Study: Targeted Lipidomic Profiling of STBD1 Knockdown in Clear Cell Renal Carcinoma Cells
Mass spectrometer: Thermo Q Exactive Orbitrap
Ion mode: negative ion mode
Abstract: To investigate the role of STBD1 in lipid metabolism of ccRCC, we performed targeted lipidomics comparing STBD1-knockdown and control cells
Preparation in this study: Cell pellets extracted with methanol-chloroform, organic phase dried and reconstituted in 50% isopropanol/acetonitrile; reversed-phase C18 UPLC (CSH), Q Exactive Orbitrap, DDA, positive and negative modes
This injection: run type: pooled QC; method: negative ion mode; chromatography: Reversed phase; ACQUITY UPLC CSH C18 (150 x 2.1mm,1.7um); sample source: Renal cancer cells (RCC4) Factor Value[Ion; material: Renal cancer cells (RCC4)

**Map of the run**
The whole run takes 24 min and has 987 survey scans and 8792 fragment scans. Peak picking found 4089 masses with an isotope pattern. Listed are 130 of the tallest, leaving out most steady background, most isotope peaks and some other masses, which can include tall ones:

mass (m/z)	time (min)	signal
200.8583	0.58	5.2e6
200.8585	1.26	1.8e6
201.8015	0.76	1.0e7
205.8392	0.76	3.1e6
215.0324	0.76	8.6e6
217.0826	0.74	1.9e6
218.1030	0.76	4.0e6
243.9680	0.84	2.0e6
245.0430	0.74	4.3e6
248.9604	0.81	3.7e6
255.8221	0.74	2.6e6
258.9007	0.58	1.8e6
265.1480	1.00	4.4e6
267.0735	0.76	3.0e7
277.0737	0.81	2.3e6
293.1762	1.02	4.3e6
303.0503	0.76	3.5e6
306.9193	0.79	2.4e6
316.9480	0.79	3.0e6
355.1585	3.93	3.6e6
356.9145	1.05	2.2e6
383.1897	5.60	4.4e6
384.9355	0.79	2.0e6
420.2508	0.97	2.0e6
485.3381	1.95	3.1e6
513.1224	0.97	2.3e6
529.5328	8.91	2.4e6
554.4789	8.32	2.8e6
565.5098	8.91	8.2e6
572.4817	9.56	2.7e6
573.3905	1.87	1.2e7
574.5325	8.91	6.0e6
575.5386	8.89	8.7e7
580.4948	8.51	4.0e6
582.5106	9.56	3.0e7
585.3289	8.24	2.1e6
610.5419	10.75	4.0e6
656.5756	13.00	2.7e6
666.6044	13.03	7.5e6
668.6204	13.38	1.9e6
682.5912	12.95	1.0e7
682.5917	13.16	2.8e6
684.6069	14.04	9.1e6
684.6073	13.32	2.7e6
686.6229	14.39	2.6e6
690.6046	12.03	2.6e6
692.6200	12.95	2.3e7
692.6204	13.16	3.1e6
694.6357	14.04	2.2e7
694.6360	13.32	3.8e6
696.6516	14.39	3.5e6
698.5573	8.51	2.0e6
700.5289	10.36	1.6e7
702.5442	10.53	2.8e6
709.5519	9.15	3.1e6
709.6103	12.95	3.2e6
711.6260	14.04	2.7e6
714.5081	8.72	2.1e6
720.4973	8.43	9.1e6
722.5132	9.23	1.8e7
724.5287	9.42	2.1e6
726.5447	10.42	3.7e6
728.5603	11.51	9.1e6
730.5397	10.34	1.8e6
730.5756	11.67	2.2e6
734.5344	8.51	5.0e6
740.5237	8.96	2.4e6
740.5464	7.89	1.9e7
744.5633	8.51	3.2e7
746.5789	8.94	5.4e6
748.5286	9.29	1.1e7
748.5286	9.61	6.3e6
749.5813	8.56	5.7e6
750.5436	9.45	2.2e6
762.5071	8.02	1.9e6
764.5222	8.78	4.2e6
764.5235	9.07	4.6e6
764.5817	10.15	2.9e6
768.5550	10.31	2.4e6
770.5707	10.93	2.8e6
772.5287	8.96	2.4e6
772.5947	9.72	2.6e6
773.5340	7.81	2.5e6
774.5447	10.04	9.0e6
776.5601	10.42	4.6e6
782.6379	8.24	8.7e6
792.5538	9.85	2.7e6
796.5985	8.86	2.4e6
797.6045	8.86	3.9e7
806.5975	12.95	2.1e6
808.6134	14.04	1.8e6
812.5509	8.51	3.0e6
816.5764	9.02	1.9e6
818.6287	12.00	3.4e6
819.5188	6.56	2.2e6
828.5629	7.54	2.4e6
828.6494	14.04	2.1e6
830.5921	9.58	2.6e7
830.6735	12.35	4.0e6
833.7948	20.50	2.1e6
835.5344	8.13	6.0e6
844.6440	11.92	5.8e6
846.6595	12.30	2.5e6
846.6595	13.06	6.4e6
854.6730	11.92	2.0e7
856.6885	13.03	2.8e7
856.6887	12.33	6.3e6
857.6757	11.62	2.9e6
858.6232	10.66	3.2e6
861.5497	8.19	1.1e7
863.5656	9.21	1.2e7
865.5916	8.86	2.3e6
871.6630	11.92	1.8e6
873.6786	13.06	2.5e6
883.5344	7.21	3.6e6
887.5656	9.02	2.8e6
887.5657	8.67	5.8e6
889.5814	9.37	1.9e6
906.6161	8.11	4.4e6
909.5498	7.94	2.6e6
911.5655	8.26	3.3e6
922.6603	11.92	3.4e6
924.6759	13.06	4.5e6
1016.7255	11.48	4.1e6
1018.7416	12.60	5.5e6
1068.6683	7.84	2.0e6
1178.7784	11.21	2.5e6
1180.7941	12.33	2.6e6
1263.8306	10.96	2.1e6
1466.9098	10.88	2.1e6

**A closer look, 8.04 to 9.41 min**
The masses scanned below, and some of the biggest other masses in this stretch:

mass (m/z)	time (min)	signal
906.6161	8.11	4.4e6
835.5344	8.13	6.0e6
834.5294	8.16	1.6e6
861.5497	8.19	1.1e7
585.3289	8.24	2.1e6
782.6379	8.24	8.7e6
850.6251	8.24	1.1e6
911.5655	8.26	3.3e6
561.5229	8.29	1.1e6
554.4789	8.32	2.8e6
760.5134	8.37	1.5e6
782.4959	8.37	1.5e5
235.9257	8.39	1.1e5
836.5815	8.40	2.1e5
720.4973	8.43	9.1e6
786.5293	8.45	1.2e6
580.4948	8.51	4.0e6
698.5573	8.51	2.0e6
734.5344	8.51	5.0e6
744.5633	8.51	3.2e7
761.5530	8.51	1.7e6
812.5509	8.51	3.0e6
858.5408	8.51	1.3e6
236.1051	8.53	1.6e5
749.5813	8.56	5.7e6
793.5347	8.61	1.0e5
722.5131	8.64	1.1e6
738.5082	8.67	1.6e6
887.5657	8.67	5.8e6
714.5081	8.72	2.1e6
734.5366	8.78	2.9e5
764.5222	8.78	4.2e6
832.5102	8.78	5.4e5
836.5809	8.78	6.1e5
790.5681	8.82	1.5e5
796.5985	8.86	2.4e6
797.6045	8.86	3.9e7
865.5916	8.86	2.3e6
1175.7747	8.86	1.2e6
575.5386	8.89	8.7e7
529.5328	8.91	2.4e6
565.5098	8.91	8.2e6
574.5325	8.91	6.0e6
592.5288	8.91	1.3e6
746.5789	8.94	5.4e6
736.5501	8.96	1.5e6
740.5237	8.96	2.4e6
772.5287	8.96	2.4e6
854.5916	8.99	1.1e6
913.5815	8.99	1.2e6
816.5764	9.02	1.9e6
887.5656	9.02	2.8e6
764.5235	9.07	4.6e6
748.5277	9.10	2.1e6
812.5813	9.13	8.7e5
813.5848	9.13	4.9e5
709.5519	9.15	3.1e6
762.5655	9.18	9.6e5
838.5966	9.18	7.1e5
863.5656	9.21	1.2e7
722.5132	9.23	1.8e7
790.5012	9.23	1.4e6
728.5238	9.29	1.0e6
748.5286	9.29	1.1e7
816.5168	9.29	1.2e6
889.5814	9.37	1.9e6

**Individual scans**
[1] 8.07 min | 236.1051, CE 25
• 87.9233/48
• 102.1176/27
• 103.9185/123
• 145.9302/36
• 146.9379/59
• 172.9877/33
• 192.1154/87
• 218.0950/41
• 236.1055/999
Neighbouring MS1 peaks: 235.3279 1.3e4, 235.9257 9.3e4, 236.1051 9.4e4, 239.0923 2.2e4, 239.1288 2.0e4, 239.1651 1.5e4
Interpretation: Likely inorganic or metal-containing ion. This scan alone may not settle the call. Confidence 0.78.

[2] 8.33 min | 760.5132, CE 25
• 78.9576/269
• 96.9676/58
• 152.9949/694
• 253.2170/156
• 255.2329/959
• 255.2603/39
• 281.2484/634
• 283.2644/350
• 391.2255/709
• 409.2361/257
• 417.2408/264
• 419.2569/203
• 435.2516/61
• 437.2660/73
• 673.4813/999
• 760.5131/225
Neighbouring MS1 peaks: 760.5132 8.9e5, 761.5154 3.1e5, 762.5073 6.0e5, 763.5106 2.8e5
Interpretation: Lipid: PS 16:0_18:1 (C40H76NO10P, [M-H]-).
Fragment ions: 760.5131 precursor | 673.4813 C37H70O8P- loss of C3H5NO2 | 437.2660 C21H42O7P- | 435.2516 C21H40O7P- | 419.2569 C21H40O6P- | 417.2408 C21H38O6P- | 409.2361 C19H38O7P- | 391.2255 C19H36O6P- | 283.2644 C18H35O2- | 281.2484 C18H33O2- | 255.2329 C16H31O2- | 253.2170 C16H29O2- | 152.9949 C3H6O5P-

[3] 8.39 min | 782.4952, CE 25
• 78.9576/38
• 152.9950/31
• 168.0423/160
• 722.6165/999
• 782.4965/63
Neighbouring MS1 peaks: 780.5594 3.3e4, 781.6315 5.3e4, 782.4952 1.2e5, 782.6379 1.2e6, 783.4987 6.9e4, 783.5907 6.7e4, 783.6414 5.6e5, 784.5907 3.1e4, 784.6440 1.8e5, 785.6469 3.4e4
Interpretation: Appears at about the same time as scan 2, and together they fit one molecule, C40H76NO10P, as [M-H]- there and [M+Na-2H]- here. That would make the ion C40H74NNaO10P-.

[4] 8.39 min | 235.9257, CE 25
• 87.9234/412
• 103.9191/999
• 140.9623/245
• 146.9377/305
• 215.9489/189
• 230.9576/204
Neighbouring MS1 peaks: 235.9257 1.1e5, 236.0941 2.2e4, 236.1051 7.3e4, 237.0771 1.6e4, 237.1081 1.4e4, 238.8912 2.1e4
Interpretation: Likely inorganic or metal-containing ion. Confidence 0.80.

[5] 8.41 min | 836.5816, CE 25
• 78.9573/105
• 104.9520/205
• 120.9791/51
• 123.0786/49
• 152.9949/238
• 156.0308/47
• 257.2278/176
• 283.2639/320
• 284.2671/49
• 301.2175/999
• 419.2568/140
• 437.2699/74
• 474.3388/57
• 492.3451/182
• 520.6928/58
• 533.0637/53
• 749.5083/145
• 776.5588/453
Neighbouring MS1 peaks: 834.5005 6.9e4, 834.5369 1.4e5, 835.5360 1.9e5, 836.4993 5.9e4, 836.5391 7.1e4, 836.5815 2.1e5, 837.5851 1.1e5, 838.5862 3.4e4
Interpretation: Ion C47H83NO9P-, likely [M+HCOO]- of C46H82NO7P; structure open. Confidence 0.94. Likely class: Glycerophospholipids.
Fragment ions: 776.5588 C45H79NO7P- loss of C2H4O2 | 492.3451 C25H51NO6P- | 437.2699 C28H37O4- | 419.2568 C21H40O6P- | 301.2175 C20H29O2- | 283.2639 C18H35O2- | 257.2278 C19H29- | 156.0308 C6H6NO4- | 152.9949 C3H6O5P-

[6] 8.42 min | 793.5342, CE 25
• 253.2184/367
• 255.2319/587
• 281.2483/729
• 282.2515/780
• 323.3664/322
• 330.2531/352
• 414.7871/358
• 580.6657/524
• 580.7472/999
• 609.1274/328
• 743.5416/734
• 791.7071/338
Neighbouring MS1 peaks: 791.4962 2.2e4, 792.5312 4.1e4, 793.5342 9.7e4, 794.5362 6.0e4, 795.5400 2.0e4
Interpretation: Best ion formula, uncertain: C42H80ClNO8P-. The selected precursor is its M+1 isotope peak.

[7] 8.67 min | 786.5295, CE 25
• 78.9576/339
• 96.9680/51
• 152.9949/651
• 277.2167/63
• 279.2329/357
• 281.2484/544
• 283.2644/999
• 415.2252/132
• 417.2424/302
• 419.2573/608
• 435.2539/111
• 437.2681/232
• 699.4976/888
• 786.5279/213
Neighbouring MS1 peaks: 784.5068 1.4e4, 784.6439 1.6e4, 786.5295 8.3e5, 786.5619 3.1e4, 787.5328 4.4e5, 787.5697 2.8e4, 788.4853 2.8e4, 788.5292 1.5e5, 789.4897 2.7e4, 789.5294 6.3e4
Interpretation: phosphatidylserine; PS 36:2; C42H78NO10P; [M-H]-. Only the total of carbons and double bonds is known.
Fragment ions: 786.5279 precursor | 699.4976 C39H72O8P- loss of C3H5NO2 | 437.2681 C21H42O7P- | 435.2539 C24H38NO4P-• | 419.2573 C21H40O6P- | 417.2424 C28H33O3- | 415.2252 C21H36O6P- | 283.2644 C18H35O2- | 281.2484 C18H33O2- | 279.2329 C18H31O2- | 277.2167 C18H29O2- | 152.9949 C3H6O5P-

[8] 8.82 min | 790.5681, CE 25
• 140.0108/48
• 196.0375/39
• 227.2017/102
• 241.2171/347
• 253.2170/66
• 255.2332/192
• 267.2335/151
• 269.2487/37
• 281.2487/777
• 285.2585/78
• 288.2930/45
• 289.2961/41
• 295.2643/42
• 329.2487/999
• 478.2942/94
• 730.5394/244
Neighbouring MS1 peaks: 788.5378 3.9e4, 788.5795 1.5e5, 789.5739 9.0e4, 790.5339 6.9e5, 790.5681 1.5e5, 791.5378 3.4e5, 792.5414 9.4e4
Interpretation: Best ion formula, uncertain: C42H80NO12-. Another ion of the same compound would help confirm this. Confidence 0.89. The spectrum may be mixed.
Fragment ions: 329.2487 C22H33O2- | 295.2643 C19H35O2- | 285.2585 C21H33- | 281.2487 C18H33O2- | 267.2335 C17H31O2- | 255.2332 C16H31O2- | 253.2170 C16H29O2- | 241.2171 C15H29O2- | 227.2017 C14H27O2-

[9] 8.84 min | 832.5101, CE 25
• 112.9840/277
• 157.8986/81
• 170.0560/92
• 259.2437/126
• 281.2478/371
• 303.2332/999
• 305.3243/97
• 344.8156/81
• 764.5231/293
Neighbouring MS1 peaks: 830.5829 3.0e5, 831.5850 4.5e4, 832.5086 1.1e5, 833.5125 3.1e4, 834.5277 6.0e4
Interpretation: Likely the lipid PE 38:5 (C43H76NO8P, [M-H+HCOONa]-). Another ion of the same compound would help confirm this. Confidence 0.85.
Fragment ions: 303.2332 C20H31O2- | 281.2478 C18H33O2- | 259.2437 C19H31-

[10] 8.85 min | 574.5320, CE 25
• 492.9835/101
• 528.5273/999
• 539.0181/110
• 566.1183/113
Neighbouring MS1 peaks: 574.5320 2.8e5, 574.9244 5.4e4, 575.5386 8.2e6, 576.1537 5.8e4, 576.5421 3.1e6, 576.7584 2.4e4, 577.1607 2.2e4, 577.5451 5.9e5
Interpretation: Likely inorganic or metal-containing ion. Confidence 0.65.

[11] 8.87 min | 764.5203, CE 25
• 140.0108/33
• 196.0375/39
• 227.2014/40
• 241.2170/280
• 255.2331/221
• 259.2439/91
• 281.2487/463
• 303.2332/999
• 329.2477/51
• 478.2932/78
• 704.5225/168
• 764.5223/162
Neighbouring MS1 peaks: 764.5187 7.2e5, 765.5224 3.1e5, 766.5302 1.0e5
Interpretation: Comes out with scan 9, and the two masses fit one molecule, C43H76NO8P, as [M-H+HCOONa]- there and [M-H]- here. That would make the ion C43H75NO8P-.
Fragment ions: 764.5223 precursor | 478.2932 C23H45NO7P- | 329.2477 C22H33O2- | 303.2332 C20H31O2- | 281.2487 C18H33O2- | 259.2439 C19H31- | 255.2331 C16H31O2- | 241.2170 C15H29O2-

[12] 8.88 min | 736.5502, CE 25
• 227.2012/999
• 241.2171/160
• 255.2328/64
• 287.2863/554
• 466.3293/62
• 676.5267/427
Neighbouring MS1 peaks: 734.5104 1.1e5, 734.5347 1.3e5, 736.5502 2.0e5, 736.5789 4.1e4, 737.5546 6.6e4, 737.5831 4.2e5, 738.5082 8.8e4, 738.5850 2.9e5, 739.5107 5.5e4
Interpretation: Tentatively the lipid PC O-30:0 (C38H78NO7P, [M+HCOO]-). Confidence 0.68.
Fragment ions: 676.5267 C37H75NO7P- loss of C2H4O2 | 466.3293 C23H49NO6P- | 255.2328 C16H31O2- | 241.2171 C15H29O2- | 227.2012 C14H27O2-

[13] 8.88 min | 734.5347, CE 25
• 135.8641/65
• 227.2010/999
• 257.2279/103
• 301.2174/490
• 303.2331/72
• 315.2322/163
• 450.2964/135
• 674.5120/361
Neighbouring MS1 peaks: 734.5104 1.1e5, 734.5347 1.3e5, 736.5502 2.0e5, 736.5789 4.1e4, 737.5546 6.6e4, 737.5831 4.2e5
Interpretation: Tentatively the lipid PC O-30:1 (C38H76NO7P, [M+HCOO]-). Confidence 0.51.
Fragment ions: 674.5120 C37H73NO7P- loss of C2H4O2 | 315.2322 C21H31O2- | 303.2331 C20H31O2- | 301.2174 C20H29O2- | 257.2279 C19H29- | 227.2010 C14H27O2-

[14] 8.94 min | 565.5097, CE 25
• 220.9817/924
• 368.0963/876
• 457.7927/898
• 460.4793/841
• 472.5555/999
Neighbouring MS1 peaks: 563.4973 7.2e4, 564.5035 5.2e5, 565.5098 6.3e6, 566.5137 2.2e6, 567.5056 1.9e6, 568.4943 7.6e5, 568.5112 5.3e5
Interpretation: Likely inorganic or metal-containing ion. Confidence 0.65.

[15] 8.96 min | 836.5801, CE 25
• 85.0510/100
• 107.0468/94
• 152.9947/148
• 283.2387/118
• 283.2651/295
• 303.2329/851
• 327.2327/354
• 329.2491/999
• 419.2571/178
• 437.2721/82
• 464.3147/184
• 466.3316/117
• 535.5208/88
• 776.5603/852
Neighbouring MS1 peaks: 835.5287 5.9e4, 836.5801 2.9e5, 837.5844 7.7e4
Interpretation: Tentatively the lipid PC O-38:6 (C46H82NO7P, [M+HCOO]-). Confidence 0.52.
Fragment ions: 776.5603 C45H79NO7P- loss of C2H4O2 | 466.3316 C30H44NO3- | 464.3147 C23H47NO6P- | 419.2571 C21H40O6P- | 329.2491 C22H33O2- | 327.2327 C22H31O2- | 303.2329 C20H31O2- | 283.2651 C18H35O2-

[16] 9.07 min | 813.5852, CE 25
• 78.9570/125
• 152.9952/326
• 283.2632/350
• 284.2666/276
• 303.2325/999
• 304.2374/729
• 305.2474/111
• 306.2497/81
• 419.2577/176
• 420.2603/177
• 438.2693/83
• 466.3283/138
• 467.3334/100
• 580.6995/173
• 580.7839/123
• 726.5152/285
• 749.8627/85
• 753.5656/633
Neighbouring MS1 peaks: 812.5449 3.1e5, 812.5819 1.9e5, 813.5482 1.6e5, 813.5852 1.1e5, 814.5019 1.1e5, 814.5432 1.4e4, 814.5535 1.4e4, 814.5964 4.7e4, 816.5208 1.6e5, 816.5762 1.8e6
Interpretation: Likely the lipid PC O-36:4 (C44H82NO7P, [M+HCOO]-). The selected precursor is its M+1 isotope peak. Confidence 0.89. The spectrum may be mixed.

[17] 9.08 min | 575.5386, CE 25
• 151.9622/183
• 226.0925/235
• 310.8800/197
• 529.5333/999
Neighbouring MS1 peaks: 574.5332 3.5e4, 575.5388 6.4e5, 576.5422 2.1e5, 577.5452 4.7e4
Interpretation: Likely inorganic or metal-containing ion. Confidence 0.65.

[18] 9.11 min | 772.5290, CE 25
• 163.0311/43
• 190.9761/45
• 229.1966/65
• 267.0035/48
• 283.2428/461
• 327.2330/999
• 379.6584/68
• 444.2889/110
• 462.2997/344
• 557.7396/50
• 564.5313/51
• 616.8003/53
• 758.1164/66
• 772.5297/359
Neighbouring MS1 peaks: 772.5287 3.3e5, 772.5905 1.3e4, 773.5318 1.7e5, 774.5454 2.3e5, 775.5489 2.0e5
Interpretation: Tentatively the lipid PE O-40:8 (C45H76NO7P, [M-H]-). Confidence 0.58.
Fragment ions: 772.5297 precursor | 462.2997 C23H45NO6P- | 444.2889 C23H43NO5P- | 327.2330 C22H31O2- | 283.2428 C21H31- | 229.1966 C17H25-

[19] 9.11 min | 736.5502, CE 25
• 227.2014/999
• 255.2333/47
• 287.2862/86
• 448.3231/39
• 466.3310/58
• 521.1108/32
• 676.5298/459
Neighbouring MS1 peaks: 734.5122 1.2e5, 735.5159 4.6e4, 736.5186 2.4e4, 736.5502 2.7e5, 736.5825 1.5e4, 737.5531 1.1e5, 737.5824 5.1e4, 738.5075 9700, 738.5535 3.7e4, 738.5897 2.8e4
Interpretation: Tentatively the lipid PC O-30:0 (C38H78NO7P, [M+HCOO]-). Confidence 0.70.
Fragment ions: 676.5298 C37H75NO7P- loss of C2H4O2 | 466.3310 C23H49NO6P- | 255.2333 C16H31O2- | 227.2014 C14H27O2-

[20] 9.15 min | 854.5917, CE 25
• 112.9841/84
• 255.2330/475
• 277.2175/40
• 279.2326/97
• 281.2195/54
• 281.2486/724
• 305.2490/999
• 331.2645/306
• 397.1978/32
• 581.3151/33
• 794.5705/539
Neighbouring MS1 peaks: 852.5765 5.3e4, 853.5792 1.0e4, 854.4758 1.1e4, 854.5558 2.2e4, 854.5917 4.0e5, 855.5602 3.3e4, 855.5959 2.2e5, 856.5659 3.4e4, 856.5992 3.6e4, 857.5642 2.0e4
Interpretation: PC 38:4, C46H84NO8P, [M+HCOO]-; phosphatidylcholine by its class-specific fragments.
Fragment ions: 794.5705 C45H81NO8P- loss of C2H4O2 | 331.2645 C22H35O2- | 305.2490 C20H33O2- | 281.2486 C18H33O2- | 279.2326 C18H31O2- | 277.2175 C18H29O2- | 255.2330 C16H31O2-

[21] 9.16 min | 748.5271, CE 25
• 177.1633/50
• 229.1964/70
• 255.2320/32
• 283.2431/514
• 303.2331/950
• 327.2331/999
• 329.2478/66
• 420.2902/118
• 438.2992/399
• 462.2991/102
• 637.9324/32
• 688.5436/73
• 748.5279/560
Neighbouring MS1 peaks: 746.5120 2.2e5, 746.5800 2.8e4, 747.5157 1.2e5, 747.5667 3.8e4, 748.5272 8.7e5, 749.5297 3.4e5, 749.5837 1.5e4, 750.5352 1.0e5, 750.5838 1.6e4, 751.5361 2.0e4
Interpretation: Ion C43H75NO7P-, likely [M-H]- of C43H76NO7P; structure open. Confidence 0.91.
Fragment ions: 748.5279 precursor | 462.2991 C23H45NO6P- | 438.2992 C21H45NO6P- | 329.2478 C22H33O2- | 327.2331 C22H31O2- | 303.2331 C20H31O2- | 283.2431 C21H31- | 229.1964 C17H25-

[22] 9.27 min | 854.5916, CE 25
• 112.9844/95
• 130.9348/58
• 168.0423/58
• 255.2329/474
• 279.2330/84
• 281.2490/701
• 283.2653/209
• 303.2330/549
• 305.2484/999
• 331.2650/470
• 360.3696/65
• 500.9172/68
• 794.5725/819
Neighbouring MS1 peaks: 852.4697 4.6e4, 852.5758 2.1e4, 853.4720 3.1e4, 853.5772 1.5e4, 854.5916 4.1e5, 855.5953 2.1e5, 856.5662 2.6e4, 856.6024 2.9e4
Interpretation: Level 3: PC 38:4 | C46H84NO8P | [M+HCOO]-.
Fragment ions: 794.5725 C45H81NO8P- loss of C2H4O2 | 331.2650 C22H35O2- | 305.2484 C20H33O2- | 303.2330 C20H31O2- | 281.2490 C18H33O2- | 279.2330 C18H31O2- | 255.2329 C16H31O2- | 168.0423 C4H11NO4P-

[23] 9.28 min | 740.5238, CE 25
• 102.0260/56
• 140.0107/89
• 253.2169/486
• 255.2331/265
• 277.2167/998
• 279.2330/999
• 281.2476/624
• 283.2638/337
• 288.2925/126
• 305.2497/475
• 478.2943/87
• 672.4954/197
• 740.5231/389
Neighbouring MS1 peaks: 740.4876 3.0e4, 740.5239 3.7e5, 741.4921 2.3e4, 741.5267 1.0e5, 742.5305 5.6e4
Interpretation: PE 36:3, C41H76NO8P, [M-H]-; phosphatidylethanolamine by its class-specific fragments. Only the total of carbons and double bonds is known.
Fragment ions: 740.5231 precursor | 672.4954 C37H71NO7P- loss of C4H4O | 478.2943 C23H45NO7P- | 283.2638 C18H35O2- | 281.2476 C18H33O2- | 279.2330 C18H31O2- | 277.2167 C18H29O2- | 255.2331 C16H31O2- | 253.2169 C16H29O2-

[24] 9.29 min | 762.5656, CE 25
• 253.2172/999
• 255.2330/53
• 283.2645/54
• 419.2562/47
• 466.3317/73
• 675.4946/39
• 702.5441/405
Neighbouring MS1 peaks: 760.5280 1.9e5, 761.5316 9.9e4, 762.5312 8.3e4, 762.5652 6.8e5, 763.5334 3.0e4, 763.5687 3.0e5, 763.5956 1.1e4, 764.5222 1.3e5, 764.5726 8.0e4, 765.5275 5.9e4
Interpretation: Composition C41H81NO9P-; not identified further. Confidence 1.00.
Fragment ions: 702.5441 C39H77NO7P- loss of C2H4O2 | 419.2562 C21H40O6P- | 283.2645 C18H35O2- | 255.2330 C16H31O2- | 253.2172 C16H29O2-

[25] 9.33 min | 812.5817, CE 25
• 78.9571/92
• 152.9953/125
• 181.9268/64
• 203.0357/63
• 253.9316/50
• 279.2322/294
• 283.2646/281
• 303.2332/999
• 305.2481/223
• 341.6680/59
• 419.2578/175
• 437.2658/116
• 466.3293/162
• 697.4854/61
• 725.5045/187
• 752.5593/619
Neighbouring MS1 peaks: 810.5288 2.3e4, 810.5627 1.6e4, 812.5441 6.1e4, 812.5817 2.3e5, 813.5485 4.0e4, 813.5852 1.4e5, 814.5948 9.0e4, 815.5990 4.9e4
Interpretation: Ion C45H83NO9P-, likely [M+HCOO]- of C44H82NO7P; structure open. Confidence 0.94. Likely class: Glycerophospholipids.
Fragment ions: 752.5593 C43H79NO7P- loss of C2H4O2 | 466.3293 C23H49NO6P- | 305.2481 C20H33O2- | 303.2332 C20H31O2- | 283.2646 C18H35O2- | 279.2322 C18H31O2- | 203.0357 C11H7O4- | 152.9953 C3H6O5P-

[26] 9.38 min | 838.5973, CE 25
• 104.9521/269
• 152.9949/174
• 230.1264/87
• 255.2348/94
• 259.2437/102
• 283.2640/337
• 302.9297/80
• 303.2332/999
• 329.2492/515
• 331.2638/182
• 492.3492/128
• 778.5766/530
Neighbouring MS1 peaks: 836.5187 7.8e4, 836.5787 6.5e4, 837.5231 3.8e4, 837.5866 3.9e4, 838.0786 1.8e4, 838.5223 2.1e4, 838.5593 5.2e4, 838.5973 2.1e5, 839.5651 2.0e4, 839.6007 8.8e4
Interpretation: Ion C47H85NO9P-, likely [M+HCOO]- of C46H84NO7P; structure open. Confidence 0.92. Likely class: Glycerophospholipids.
Fragment ions: 778.5766 C45H81NO7P- loss of C2H4O2 | 331.2638 C22H35O2- | 329.2492 C22H33O2- | 303.2332 C20H31O2- | 283.2640 C18H35O2- | 259.2437 C19H31- | 152.9949 C3H6O5P-

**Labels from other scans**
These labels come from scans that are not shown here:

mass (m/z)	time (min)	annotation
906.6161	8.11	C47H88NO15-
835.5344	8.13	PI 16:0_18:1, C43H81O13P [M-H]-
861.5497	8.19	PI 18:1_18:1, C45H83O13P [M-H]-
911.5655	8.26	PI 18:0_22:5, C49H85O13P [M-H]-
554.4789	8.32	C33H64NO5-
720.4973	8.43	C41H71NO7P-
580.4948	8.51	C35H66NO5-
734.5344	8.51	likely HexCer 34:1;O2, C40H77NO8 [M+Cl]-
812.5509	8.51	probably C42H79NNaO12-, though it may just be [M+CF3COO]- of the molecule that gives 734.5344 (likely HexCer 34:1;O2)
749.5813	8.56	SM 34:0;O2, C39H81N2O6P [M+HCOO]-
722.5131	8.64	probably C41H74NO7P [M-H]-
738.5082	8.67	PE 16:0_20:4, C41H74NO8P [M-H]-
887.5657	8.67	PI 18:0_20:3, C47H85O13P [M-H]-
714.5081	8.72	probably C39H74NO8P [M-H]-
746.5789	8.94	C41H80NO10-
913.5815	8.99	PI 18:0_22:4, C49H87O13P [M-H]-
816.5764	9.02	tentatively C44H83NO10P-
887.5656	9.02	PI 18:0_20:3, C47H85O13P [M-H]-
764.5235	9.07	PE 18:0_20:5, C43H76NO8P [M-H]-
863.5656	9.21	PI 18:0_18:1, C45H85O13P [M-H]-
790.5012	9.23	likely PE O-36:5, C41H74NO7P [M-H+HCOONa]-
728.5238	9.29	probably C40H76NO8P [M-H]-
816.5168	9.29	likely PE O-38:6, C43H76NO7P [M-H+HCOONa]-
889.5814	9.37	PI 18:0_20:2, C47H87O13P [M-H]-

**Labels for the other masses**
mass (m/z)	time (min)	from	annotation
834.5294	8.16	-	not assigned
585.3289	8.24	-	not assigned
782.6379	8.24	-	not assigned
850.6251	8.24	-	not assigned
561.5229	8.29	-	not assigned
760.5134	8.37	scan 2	PS 16:0_18:1, C40H76NO10P [M-H]-
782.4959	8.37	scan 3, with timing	probably [M+Na-2H]- of the molecule that gives 760.5134 (PS 16:0_18:1)
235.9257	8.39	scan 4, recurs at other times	probably an inorganic or metal-containing ion (perhaps background, or a peak's tail)
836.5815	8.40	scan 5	probably C46H82NO7P [M+HCOO]-
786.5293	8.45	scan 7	PS 36:2, C42H78NO10P [M-H]-
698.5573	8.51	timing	probably [M-H]- of the molecule that gives 734.5344 (likely HexCer 34:1;O2)
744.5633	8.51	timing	probably [M+HCOO]- of the molecule that gives 734.5344 (likely HexCer 34:1;O2)
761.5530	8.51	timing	probably [M+NO3]- of the molecule that gives 734.5344 (likely HexCer 34:1;O2)
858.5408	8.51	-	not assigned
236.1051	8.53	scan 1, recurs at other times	probably an inorganic or metal-containing ion (perhaps background, or a peak's tail)
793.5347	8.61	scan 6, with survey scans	probably an isotope peak of 792.5311
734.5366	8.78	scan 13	tentatively PC O-30:1, C38H76NO7P [M+HCOO]-
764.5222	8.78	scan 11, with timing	probably [M-H]- of the molecule that gives 832.5102 (likely PE 38:5)
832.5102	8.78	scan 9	likely PE 38:5, C43H76NO8P [M-H+HCOONa]-
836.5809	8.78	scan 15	tentatively PC O-38:6, C46H82NO7P [M+HCOO]-
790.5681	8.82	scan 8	tentatively C42H80NO12- (the spectrum may be mixed)
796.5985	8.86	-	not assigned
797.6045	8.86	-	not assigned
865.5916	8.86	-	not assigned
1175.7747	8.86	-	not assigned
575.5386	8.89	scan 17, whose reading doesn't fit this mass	not assigned
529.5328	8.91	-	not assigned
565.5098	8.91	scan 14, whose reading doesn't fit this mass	not assigned
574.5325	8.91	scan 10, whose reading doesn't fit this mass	not assigned
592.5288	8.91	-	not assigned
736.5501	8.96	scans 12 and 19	tentatively PC O-30:0, C38H78NO7P [M+HCOO]-
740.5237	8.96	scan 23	PE 36:3, C41H76NO8P [M-H]-
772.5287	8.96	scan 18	tentatively PE O-40:8, C45H76NO7P [M-H]-
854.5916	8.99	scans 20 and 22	PC 38:4, C46H84NO8P [M+HCOO]-
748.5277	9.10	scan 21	probably C43H76NO7P [M-H]-
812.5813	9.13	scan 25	probably C44H82NO7P [M+HCOO]-
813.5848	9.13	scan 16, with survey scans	probably an isotope peak of 812.5813
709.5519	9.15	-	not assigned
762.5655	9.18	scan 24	C41H81NO9P-
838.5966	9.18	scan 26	probably C46H84NO7P [M+HCOO]-
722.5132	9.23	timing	probably [M-H]- of the molecule that gives 790.5012 (likely PE O-36:5)
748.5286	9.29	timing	probably [M-H]- of the molecule that gives 816.5168 (likely PE O-38:6)

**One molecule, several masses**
- At 8.37 min, 2 masses probably come from one molecule, PS 16:0_18:1 (C40H76NO10P): 760.5134 [M-H]- and 782.4959 [M+Na-2H]-.
- At 8.51 min, 4 masses probably come from one molecule, likely HexCer 34:1;O2 (C40H77NO8): 734.5344 [M+Cl]-, 698.5573 [M-H]-, 744.5633 [M+HCOO]- and 761.5530 [M+NO3]-.
- At 8.78 min, 2 masses probably come from one molecule, likely PE 38:5 (C43H76NO8P): 832.5102 [M-H+HCOONa]- and 764.5222 [M-H]-.
- At 9.23 min, 2 masses probably come from one molecule, likely PE O-36:5 (C41H74NO7P): 790.5012 [M-H+HCOONa]- and 722.5132 [M-H]-.
- At 9.29 min, 2 masses probably come from one molecule, likely PE O-38:6 (C43H76NO7P): 816.5168 [M-H+HCOONa]- and 748.5286 [M-H]-.